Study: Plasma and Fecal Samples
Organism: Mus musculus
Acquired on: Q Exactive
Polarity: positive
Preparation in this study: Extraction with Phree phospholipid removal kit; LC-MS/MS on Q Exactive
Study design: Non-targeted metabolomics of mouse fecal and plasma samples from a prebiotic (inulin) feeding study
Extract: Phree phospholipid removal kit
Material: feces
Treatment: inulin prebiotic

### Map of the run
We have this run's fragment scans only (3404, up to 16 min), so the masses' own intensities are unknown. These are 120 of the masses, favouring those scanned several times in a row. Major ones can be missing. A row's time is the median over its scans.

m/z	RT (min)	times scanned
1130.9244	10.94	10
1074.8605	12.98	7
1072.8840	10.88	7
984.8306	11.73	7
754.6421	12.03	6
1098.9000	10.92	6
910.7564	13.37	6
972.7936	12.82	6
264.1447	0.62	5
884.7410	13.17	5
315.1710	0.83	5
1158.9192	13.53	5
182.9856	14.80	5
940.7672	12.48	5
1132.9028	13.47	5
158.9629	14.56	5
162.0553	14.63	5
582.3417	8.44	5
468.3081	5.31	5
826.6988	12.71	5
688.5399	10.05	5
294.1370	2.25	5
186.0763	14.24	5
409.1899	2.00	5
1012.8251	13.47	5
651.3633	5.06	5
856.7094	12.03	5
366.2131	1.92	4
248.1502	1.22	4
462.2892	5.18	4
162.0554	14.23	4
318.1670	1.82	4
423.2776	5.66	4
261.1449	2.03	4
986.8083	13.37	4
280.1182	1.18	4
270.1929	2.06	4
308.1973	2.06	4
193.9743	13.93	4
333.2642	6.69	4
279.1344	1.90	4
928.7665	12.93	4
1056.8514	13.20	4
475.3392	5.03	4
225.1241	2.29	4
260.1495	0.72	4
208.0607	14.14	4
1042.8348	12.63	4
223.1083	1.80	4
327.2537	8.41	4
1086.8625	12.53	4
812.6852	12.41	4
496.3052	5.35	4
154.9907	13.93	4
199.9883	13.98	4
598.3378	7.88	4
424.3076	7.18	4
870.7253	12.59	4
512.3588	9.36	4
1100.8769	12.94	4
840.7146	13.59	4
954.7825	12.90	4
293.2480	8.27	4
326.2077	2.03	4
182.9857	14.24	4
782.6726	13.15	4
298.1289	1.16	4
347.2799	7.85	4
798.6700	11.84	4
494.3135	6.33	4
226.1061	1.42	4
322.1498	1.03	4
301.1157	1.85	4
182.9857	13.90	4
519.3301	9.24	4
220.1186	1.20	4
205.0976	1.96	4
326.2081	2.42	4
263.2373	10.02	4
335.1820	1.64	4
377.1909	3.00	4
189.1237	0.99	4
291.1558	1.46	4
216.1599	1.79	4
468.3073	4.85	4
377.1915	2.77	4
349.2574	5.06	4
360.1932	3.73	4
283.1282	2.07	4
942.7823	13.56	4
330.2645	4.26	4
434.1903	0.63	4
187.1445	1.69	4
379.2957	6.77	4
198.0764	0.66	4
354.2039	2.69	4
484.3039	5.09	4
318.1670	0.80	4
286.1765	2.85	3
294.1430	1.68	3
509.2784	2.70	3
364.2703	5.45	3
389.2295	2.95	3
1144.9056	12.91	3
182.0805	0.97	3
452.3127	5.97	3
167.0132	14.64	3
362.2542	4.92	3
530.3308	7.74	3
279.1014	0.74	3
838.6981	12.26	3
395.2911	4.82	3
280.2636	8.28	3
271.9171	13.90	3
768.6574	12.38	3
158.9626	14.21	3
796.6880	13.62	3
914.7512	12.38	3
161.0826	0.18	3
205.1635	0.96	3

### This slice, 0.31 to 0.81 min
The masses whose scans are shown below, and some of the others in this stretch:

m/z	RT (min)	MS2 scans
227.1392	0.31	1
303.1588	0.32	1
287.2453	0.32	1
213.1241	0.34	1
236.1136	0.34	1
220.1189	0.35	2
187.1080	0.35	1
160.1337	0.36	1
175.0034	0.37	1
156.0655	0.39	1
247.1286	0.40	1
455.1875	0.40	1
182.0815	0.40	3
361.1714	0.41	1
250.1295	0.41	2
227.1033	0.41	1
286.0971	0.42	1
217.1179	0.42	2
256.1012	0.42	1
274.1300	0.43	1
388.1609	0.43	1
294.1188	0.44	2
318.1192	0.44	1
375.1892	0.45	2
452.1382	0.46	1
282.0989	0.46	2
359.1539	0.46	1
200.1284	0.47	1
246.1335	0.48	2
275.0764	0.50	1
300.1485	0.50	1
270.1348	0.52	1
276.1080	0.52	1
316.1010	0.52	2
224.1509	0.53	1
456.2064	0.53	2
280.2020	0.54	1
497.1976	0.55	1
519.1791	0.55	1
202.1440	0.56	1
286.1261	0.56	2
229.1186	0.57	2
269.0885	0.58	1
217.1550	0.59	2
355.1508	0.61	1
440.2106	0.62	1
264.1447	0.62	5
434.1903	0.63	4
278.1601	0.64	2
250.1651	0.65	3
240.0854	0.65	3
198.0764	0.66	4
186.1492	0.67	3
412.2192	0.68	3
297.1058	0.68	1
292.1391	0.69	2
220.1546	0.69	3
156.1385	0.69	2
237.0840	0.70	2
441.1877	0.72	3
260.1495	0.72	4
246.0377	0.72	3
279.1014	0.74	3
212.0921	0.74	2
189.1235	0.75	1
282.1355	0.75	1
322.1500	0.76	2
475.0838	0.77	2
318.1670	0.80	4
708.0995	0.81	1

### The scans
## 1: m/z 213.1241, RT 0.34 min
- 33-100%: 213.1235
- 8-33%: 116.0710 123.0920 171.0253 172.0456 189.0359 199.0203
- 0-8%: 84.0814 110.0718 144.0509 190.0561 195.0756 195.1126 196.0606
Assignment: Ion formula C10H17N2O3+; adduct and structure open. A better scan would help confirm this.

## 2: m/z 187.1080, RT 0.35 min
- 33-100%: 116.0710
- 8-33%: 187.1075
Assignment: [M+H]+ of C8H14N2O3; a weak lead is Alanyl-proline, CC(N)C(=O)N1CCCC1C(=O)O or something close to it.
Peaks:
116.0710 = C5H10NO2+ (C3H5NO lost)
187.1075 = precursor

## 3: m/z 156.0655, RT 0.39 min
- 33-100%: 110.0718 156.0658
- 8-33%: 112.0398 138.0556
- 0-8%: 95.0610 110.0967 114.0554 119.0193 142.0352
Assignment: Ion formula probably C7H10NO3+. This spectrum alone may not be enough to confirm it.

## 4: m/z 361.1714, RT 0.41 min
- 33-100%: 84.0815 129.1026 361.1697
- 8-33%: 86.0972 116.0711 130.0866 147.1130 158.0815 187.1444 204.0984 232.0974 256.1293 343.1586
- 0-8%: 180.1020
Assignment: Formula candidates: C14H25N4O7+, score 0.32. By mass alone: 147.1130 C6H15N2O2+, 130.0866 C6H12NO2+, 129.1026 C6H13N2O+, 116.0711 C5H10NO2+, 86.0972 C5H12N+, 84.0815 C5H10N+. Possible markers: 86.0972 (leucine or isoleucine immonium), 84.0815 (lysine or pipecolate immonium).

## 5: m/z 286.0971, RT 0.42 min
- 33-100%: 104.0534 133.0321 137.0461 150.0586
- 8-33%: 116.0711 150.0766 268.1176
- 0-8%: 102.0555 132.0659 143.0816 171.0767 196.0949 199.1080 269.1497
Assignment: Formula candidates: C10H16N5O3S+, score 0.42. By mass alone: 137.0461 C5H5N4O+, 132.0659 C5H10NO3+, 116.0711 C5H10NO2+, 102.0555 C4H8NO2+.

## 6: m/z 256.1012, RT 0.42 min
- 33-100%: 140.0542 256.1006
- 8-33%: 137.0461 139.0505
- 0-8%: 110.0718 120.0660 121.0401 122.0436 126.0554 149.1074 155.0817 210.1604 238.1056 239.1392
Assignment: Ion formula probably C11H15N2O5+. The selected precursor is its M+1 isotope peak.

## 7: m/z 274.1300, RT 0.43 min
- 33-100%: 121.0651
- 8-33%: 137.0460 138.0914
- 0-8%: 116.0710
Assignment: Formula candidates: C13H24NOS2+, score 0.17; C12H20NO6+, score 0.13. By mass alone: 121.0651 C8H9O+.

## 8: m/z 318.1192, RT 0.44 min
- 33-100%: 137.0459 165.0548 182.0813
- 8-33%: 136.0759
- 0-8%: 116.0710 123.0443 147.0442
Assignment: Formula candidates: C14H24NO3S2+, score 0.32. By mass alone: 123.0443 C7H7O2+, 116.0710 C5H10NO2+.

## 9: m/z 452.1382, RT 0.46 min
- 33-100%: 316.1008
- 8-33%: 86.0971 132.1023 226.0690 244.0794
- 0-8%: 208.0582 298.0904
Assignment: By mass alone: 132.1023 C6H14NO2+, 86.0971 C5H12N+.

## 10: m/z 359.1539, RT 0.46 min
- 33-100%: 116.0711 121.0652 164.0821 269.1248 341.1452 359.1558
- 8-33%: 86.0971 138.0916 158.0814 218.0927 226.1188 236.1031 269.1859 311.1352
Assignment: Ion formula probably C14H23N4O7+.
Peaks:
86.0971 = C5H12N+
116.0711 = C5H10NO2+
121.0652 = C8H9O+
138.0916 = C8H12NO+
158.0814 = C7H12NO3+
164.0821 = C8H10N3O+
218.0927 = C11H12N3O2+
226.1188 = C10H16N3O3+
236.1031 = C11H14N3O3+
269.1248 = C11H17N4O4+ (C3H6O3 lost)
311.1352 = C13H19N4O5+ (CH4O2 lost)
341.1452 = C14H21N4O6+ (H2O lost)
359.1558 = precursor
Chance of each structure for C14H22N4O7 [M+H]+:
0.11 CC(=O)NC(CCCN=C1N=C(CC(O)C(O)CO)C(=O)N1)C(=O)O (in silico)
0.89 not listed

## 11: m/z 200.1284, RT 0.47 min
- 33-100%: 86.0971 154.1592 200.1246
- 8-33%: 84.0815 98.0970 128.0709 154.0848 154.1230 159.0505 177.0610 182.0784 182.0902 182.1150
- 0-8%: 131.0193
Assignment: Mass differences fit CH2O2 to 154.1230. By mass alone: 154.1230 C9H16NO+, 128.0709 C6H10NO2+, 98.0970 C6H12N+, 86.0971 C5H12N+, 84.0815 C5H10N+. Possible markers: 86.0971 (leucine or isoleucine immonium), 84.0815 (lysine or pipecolate immonium).

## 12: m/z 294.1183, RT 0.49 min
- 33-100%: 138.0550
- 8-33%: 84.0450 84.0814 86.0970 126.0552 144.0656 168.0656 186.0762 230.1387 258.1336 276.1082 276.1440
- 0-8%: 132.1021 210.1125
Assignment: Tentatively N-Acetylmuramic Acid, CC(=O)NC1C(O)OC(CO)C(O)C1OC(C)C(=O)O (C11H19NO8, [M+H]+).
Peaks:
84.0450 = C4H6NO+
84.0814 = C5H10N+
86.0970 = C5H12N+
126.0552 = C6H8NO2+
132.1021 = C6H14NO2+
138.0550 = C7H8NO2+
144.0656 = C6H10NO3+
168.0656 = C8H10NO3+
186.0762 = C8H12NO4+
276.1082 = C11H18NO7+ (H2O lost)
Chance of each structure for C11H19NO8 [M+H]+:
0.69 N-Acetylmuramic Acid, CC(=O)NC1C(O)OC(CO)C(O)C1OC(C)C(=O)O
0.31 not listed

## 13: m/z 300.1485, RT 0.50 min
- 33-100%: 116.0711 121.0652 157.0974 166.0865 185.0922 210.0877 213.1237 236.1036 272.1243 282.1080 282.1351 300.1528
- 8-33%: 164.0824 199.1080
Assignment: By mass alone: 121.0652 C8H9O+, 116.0711 C5H10NO2+.

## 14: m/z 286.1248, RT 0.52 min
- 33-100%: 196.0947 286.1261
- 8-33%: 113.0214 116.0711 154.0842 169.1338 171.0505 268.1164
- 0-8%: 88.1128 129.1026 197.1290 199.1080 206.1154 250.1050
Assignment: Ion formula probably C11H21NNaO6+. Another ion of the same compound would help confirm this.
Peaks:
88.1128 = C5H14N+
113.0214 = C3H6NaO3+
116.0711 = C5H10NO2+
154.0842 = C6H13NNaO2+
196.0947 = C8H15NNaO3+ (C3H6O3 lost)
206.1154 = C10H17NNaO2+ (CH4O4 lost)
268.1164 = C11H19NNaO5+ (H2O lost)
286.1261 = precursor

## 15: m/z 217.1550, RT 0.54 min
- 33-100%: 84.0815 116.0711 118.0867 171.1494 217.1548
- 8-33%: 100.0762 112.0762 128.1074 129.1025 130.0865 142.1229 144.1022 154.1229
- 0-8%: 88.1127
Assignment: Ion C10H21N2O3+, likely [M+H]+ of C10H20N2O3; structure open. Likely class: Carboxylic acids and derivatives.
Peaks:
84.0815 = C5H10N+
88.1127 = C5H14N+
100.0762 = C5H10NO+
112.0762 = C6H10NO+
116.0711 = C5H10NO2+
118.0867 = C5H12NO2+ (C5H9NO lost)
128.1074 = C7H14NO+ (C3H7NO2 lost)
129.1025 = C6H13N2O+ (C4H8O2 lost)
130.0865 = C6H12NO2+ (C4H9NO lost)
142.1229 = C8H16NO+ (C2H5NO2 lost)
144.1022 = C7H14NO2+ (C3H7NO lost)
154.1229 = C9H16NO+ (CH5NO2 lost)
171.1494 = C9H19N2O+ (CH2O2 lost)
217.1548 = precursor

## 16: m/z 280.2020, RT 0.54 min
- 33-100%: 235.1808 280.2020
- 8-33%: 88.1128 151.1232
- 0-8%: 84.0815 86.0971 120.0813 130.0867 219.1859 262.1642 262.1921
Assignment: Ion formula probably C15H26N3O2+. A better scan would help confirm this.
Peaks:
84.0815 = C5H10N+
86.0971 = C5H12N+
88.1128 = C5H14N+
120.0813 = C8H10N+
130.0867 = C6H12NO2+
151.1232 = C9H15N2+
219.1859 = C14H23N2+ (CH3NO2 lost)
235.1808 = C14H23N2O+ (CH3NO lost)
262.1921 = C15H24N3O+ (H2O lost)
280.2020 = precursor

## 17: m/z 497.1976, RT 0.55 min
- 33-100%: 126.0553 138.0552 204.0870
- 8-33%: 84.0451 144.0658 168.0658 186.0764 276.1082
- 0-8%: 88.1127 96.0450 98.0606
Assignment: Neutral formula C19H32N2O13 ([M+H]+); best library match (NAG)(NAM)-None, SMILES CC(=O)NC1C(OC2C(CO)OC(O)C(NC(C)=O)C2OC(C)C(=O)O)OC(CO)C(O)C1O.
Peaks:
84.0451 = C4H6NO+
98.0606 = C5H8NO+
126.0553 = C6H8NO2+
138.0552 = C7H8NO2+
144.0658 = C6H10NO3+
168.0658 = C8H10NO3+
186.0764 = C8H12NO4+
204.0870 = C8H14NO5+ HexNAc oxonium
276.1082 = C11H18NO7+ (*C1C(CO)OC(O)C(NC(C)=O)C1OC(C)C(=O)O)

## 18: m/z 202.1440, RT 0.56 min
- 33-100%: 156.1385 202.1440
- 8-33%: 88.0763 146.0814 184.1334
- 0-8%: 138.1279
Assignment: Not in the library, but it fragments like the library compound (CCCCN1CC(O)CC1C(=O)O) offset by +14.0157 = +CH2. That gives C10H19NO3 ([M+H]+). Probably one more CH2 (methylated form or homolog); the site is not known. The scaffold is a hypothesis.
Peaks:
138.1279 = C9H16N+ (CH2O2 + H2O lost)
146.0814 = C6H12NO3+ (C4H8 lost)
156.1385 = C9H18NO+ (CH2O2 lost)
184.1334 = C10H18NO2+ (H2O lost)
202.1440 = precursor

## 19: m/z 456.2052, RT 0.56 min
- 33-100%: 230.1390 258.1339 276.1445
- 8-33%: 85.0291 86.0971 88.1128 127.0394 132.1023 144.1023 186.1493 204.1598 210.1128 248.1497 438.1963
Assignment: Ion C18H34NO12+, likely [M+H]+ of C18H33NO12; structure open. A better scan would help confirm this.
Peaks:
85.0291 = C4H5O2+
86.0971 = C5H12N+
88.1128 = C5H14N+
127.0394 = C6H7O3+
132.1023 = C6H14NO2+
144.1023 = C7H14NO2+
186.1493 = C10H20NO2+
204.1598 = C10H22NO3+
210.1128 = C11H16NO3+
230.1390 = C11H20NO4+
248.1497 = C11H22NO5+
258.1339 = C12H20NO5+
276.1445 = C12H22NO6+
438.1963 = C18H32NO11+ (H2O lost)
Chance of each structure for C18H33NO12 [M+H]+:
0.08 CC(C)CC(NCC1(O)OC(CO)C(OC2OC(CO)C(O)C(O)C2O)C1O)C(=O)O
0.07 CC(C)CC(NCC1(O)OCC(O)C(OC2OC(CO)C(O)C(O)C2O)C1O)C(=O)O
0.85 not listed

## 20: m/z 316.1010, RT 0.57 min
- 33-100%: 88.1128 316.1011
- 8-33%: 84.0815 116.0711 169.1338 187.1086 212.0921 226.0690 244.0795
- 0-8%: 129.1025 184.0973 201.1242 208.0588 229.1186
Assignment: Appears at about the same time as scan 12, and together they fit one molecule, C11H19NO8, as [M+H]+ there and [M+Na]+ here. Likely N-Acetylmuramic Acid, CC(=O)NC1C(O)OC(CO)C(O)C1OC(C)C(=O)O or a close isomer (C11H19NO8, [M+Na]+). Likely class: Organooxygen compounds.
Peaks:
84.0815 = C5H10N+
88.1128 = C5H14N+
116.0711 = C5H10NO2+
184.0973 = C9H14NO3+
208.0588 = C8H11NNaO4+
212.0921 = C10H14NO4+
226.0690 = C8H13NNaO5+ (C3H6O3 lost)
244.0795 = C8H15NNaO6+ (C3H4O2 lost)
316.1011 = precursor
Chance of each structure for C11H19NO8 [M+Na]+:
0.53 N-Acetylmuramic Acid, CC(=O)NC1C(O)OC(CO)C(O)C1OC(C)C(=O)O
0.03 2-Acetamido-4-O-(1-carboxyethyl)-2-deoxyglucose, CC(=O)NC1C(O)OC(CO)C(OC(C)C(=O)O)C1O
0.03 CC(=O)NC1C(O)OC(CO)C(O)C1OC(=O)C(C)O
0.41 not listed

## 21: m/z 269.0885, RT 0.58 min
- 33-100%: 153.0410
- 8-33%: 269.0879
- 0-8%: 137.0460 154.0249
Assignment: Ion C10H13N4O5+, likely [M+H]+ of C10H12N4O5; structure open.
Peaks:
137.0460 = C5H5N4O+
153.0410 = C5H5N4O2+
154.0249 = C5H4N3O3+
269.0879 = precursor

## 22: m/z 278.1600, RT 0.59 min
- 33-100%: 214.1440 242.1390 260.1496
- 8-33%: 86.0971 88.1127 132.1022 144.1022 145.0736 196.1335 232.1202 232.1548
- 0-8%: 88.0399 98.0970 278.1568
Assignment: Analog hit: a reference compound | CC(C)CC(NC(C=O)C(O)C(O)C(O)CO)C(=O)O | [M+H]+ | delta -15.9949 | -O. Likely C12H23NO6, observed as [M+H]+. The formula is firmer than the structure.
Peaks:
86.0971 = C5H12N+
132.1022 = C6H14NO2+
196.1335 = C11H18NO2+
214.1440 = C11H20NO3+ (CH2O2 + H2O lost)
232.1548 = C11H22NO4+ (CH2O2 lost)
242.1390 = C12H20NO4+ (2 H2O lost)
260.1496 = C12H22NO5+ (H2O lost)

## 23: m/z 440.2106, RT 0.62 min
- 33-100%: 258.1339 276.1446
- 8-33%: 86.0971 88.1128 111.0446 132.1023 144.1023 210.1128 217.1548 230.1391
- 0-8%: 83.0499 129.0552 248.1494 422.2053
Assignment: Ion C18H34NO11+, likely [M+H]+ of C18H33NO11; structure open.
Peaks:
83.0499 = C5H7O+
86.0971 = C5H12N+
88.1128 = C5H14N+
111.0446 = C6H7O2+
129.0552 = C6H9O3+
132.1023 = C6H14NO2+
144.1023 = C7H14NO2+
210.1128 = C11H16NO3+
230.1391 = C11H20NO4+
248.1494 = C11H22NO5+
258.1339 = C12H20NO5+
276.1446 = C12H22NO6+
422.2053 = C18H32NO10+ (H2O lost)

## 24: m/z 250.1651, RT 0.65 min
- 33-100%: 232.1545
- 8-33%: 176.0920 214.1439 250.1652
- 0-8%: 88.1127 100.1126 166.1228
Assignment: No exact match. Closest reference: *NC(C=O)C(O)C(O)C(O)CO with * = one 10:1 alkyl chain ([M+H]+ 318.2275), shifted by -68.0626 (-C5H8). Ion C11H24NO5+, neutral C11H23NO5. The link is tentative.
Peaks:
88.1127 = C5H14N+
100.1126 = C6H14N+
166.1228 = C10H16NO+
176.0920 = C7H14NO4+ (C4H10O lost)
214.1439 = C11H20NO3+ (2 H2O lost)
232.1545 = C11H22NO4+ (H2O lost)
250.1652 = precursor

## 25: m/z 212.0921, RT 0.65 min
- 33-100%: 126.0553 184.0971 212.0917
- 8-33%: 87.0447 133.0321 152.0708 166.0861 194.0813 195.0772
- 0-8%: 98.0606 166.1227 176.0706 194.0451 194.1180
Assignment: Ion formula C10H14NO4+; adduct and structure open.
Peaks:
87.0447 = C4H7O2+
98.0606 = C5H8NO+
126.0553 = C6H8NO2+ (C4H6O2 lost)
152.0708 = C8H10NO2+ (C2H4O2 lost)
166.0861 = C9H12NO2+ (CH2O2 lost)
176.0706 = C10H10NO2+ (2 H2O lost)
184.0971 = C9H14NO3+ (CO lost)
194.0813 = C10H12NO3+ (H2O lost)
212.0917 = precursor

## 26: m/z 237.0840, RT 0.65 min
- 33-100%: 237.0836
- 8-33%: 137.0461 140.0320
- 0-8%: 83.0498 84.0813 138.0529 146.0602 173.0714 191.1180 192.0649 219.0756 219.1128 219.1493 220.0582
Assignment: Mass differences fit NH3 to 220.0582. By mass alone: 84.0813 C5H10N+, 83.0498 C5H7O+.

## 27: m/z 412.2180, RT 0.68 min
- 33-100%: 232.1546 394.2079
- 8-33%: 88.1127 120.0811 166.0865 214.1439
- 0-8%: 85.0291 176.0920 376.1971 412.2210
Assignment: Ion formula probably C17H34NO10+.
Peaks:
85.0291 = C4H5O2+
88.1127 = C5H14N+
120.0811 = C8H10N+
166.0865 = C9H12NO2+
176.0920 = C7H14NO4+
214.1439 = C11H20NO3+
232.1546 = C11H22NO4+
376.1971 = C17H30NO8+ (2 H2O lost)
394.2079 = C17H32NO9+ (H2O lost)
412.2210 = precursor

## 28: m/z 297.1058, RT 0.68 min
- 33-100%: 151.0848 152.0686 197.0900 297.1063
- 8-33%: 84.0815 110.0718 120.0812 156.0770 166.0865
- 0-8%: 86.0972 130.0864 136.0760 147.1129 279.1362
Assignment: Ion C11H18N2NaO6+, likely [M+Na]+ of C11H18N2O6; structure open. Likely class: Carboxylic acids and derivatives.
Peaks:
84.0815 = C5H10N+
86.0972 = C5H12N+
120.0812 = C8H10N+
130.0864 = C6H12NO2+
136.0760 = C8H10NO+
147.1129 = C6H15N2O2+
151.0848 = C6H12N2NaO+
152.0686 = C6H11NNaO2+
166.0865 = C9H12NO2+
197.0900 = C7H14N2NaO3+
297.1063 = precursor

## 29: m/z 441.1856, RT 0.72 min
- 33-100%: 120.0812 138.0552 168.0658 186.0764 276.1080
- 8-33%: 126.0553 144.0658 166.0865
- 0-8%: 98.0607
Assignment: Ion C20H29N2O9+, likely [M+H]+ of C20H28N2O9; structure open.
Peaks:
98.0607 = C5H8NO+
120.0812 = C8H10N+
126.0553 = C6H8NO2+
138.0552 = C7H8NO2+
144.0658 = C6H10NO3+
166.0865 = C9H12NO2+
168.0658 = C8H10NO3+
186.0764 = C8H12NO4+
276.1080 = C11H18NO7+

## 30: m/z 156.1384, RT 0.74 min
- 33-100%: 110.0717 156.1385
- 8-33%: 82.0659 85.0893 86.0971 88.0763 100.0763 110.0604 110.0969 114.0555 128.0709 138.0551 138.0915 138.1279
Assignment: Ion formula C9H18NO+; adduct and structure open.
Peaks:
82.0659 = C5H8N+ (C4H10O lost)
86.0971 = C5H12N+ (C4H6O lost)
88.0763 = C4H10NO+ (C5H8 lost)
100.0763 = C5H10NO+ (C4H8 lost)
110.0969 = C7H12N+ (C2H6O lost)
138.1279 = C9H16N+ (H2O lost)
156.1385 = precursor

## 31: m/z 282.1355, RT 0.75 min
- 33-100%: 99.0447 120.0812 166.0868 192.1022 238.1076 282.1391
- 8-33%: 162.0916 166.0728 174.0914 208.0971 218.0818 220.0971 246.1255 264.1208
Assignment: By mass alone: 120.0812 C8H10N+, 99.0447 C5H7O2+. Possible markers: 120.0812 (phenylalanine immonium).

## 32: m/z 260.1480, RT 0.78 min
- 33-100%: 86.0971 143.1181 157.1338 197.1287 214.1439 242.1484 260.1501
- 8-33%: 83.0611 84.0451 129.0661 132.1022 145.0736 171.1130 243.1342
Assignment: Comes out with scan 22, and the two masses fit one molecule, C12H23NO6, as [M+H]+ there and [M+H-H2O]+ here. The ion is then C12H22NO5+.

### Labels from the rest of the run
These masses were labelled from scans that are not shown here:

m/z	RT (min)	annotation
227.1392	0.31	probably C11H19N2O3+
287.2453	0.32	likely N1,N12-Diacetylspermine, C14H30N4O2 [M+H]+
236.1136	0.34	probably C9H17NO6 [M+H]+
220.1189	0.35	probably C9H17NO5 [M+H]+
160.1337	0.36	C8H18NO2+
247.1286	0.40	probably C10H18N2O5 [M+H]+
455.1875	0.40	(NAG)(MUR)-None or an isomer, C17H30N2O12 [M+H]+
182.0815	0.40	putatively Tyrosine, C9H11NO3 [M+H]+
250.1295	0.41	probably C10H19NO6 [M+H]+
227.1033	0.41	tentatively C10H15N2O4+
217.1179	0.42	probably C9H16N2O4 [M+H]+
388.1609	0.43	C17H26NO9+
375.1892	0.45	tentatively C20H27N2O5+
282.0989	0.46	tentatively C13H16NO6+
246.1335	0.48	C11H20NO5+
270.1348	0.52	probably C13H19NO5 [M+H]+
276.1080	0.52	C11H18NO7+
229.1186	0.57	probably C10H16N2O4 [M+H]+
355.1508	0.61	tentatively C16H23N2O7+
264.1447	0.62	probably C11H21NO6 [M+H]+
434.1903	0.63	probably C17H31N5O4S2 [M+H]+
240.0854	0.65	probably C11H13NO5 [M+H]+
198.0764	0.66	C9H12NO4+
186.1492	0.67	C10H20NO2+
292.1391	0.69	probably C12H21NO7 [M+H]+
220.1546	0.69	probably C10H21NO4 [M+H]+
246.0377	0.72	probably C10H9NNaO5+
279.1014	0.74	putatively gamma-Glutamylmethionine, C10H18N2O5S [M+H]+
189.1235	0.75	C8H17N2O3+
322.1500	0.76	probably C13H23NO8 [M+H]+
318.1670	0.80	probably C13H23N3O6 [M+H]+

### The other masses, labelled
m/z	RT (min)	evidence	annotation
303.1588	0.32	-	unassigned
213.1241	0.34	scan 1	probably C10H17N2O3+
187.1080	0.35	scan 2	tentatively Alanyl-proline or an isomer, C8H14N2O3 [M+H]+
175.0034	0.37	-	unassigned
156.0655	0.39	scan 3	tentatively C7H10NO3+
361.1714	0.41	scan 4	unassigned
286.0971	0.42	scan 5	unassigned
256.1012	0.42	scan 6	perhaps an isotope peak of C11H15N2O5+
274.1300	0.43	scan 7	unassigned
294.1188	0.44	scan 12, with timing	probably [M+H]+ of the molecule that gives 316.1010 (likely N-Acetylmuramic Acid or an isomer)
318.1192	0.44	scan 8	unassigned
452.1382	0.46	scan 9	unassigned
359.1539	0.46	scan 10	tentatively C14H23N4O7+
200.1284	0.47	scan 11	unassigned
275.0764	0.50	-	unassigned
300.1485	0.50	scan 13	unassigned
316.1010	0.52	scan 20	likely N-Acetylmuramic Acid or an isomer, C11H19NO8 [M+Na]+
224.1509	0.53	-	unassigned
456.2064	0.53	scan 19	probably C18H33NO12 [M+H]+
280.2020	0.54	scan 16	tentatively C15H26N3O2+
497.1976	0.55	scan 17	putatively (NAG)(NAM)-None, C19H32N2O13 [M+H]+
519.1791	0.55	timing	probably [M+Na]+ of the molecule that gives 497.1976 (putatively (NAG)(NAM)-None)
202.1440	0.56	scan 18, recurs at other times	probably C10H19NO3 [M+H]+ (perhaps background, or a peak's tail)
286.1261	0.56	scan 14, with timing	probably [M+Na]+ of the molecule that gives 264.1447 (C11H21NO6)
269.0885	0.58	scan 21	probably C10H12N4O5 [M+H]+
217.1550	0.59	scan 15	probably C10H20N2O3 [M+H]+
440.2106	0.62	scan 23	probably C18H33NO11 [M+H]+
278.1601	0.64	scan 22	probably C12H23NO6 [M+H]+
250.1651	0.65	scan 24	probably C11H23NO5 [M+H]+
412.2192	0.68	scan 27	tentatively C17H34NO10+
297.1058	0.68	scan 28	probably C11H18N2O6 [M+Na]+
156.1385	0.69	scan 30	C9H18NO+
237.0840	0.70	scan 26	unassigned
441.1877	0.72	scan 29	probably C20H28N2O9 [M+H]+
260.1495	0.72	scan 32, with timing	probably [M+H-H2O]+ of the molecule that gives 278.1601 (C12H23NO6)
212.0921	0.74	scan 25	C10H14NO4+
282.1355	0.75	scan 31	unassigned
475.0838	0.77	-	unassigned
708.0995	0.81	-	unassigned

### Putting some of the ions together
- At 0.52 min, 2 masses probably come from one molecule, likely N-Acetylmuramic Acid or an isomer (C11H19NO8): 316.1010 [M+Na]+ and 294.1188 [M+H]+.
- At 0.55 min, 2 masses probably come from one molecule, putatively (NAG)(NAM)-None (C19H32N2O13): 497.1976 [M+H]+ and 519.1791 [M+Na]+.
- At 0.62 min, 2 masses probably come from one molecule, C11H21NO6: 264.1447 [M+H]+ and 286.1261 [M+Na]+.
- At 0.64 min, 2 masses probably come from one molecule, C12H23NO6: 278.1601 [M+H]+ and 260.1495 [M+H-H2O]+.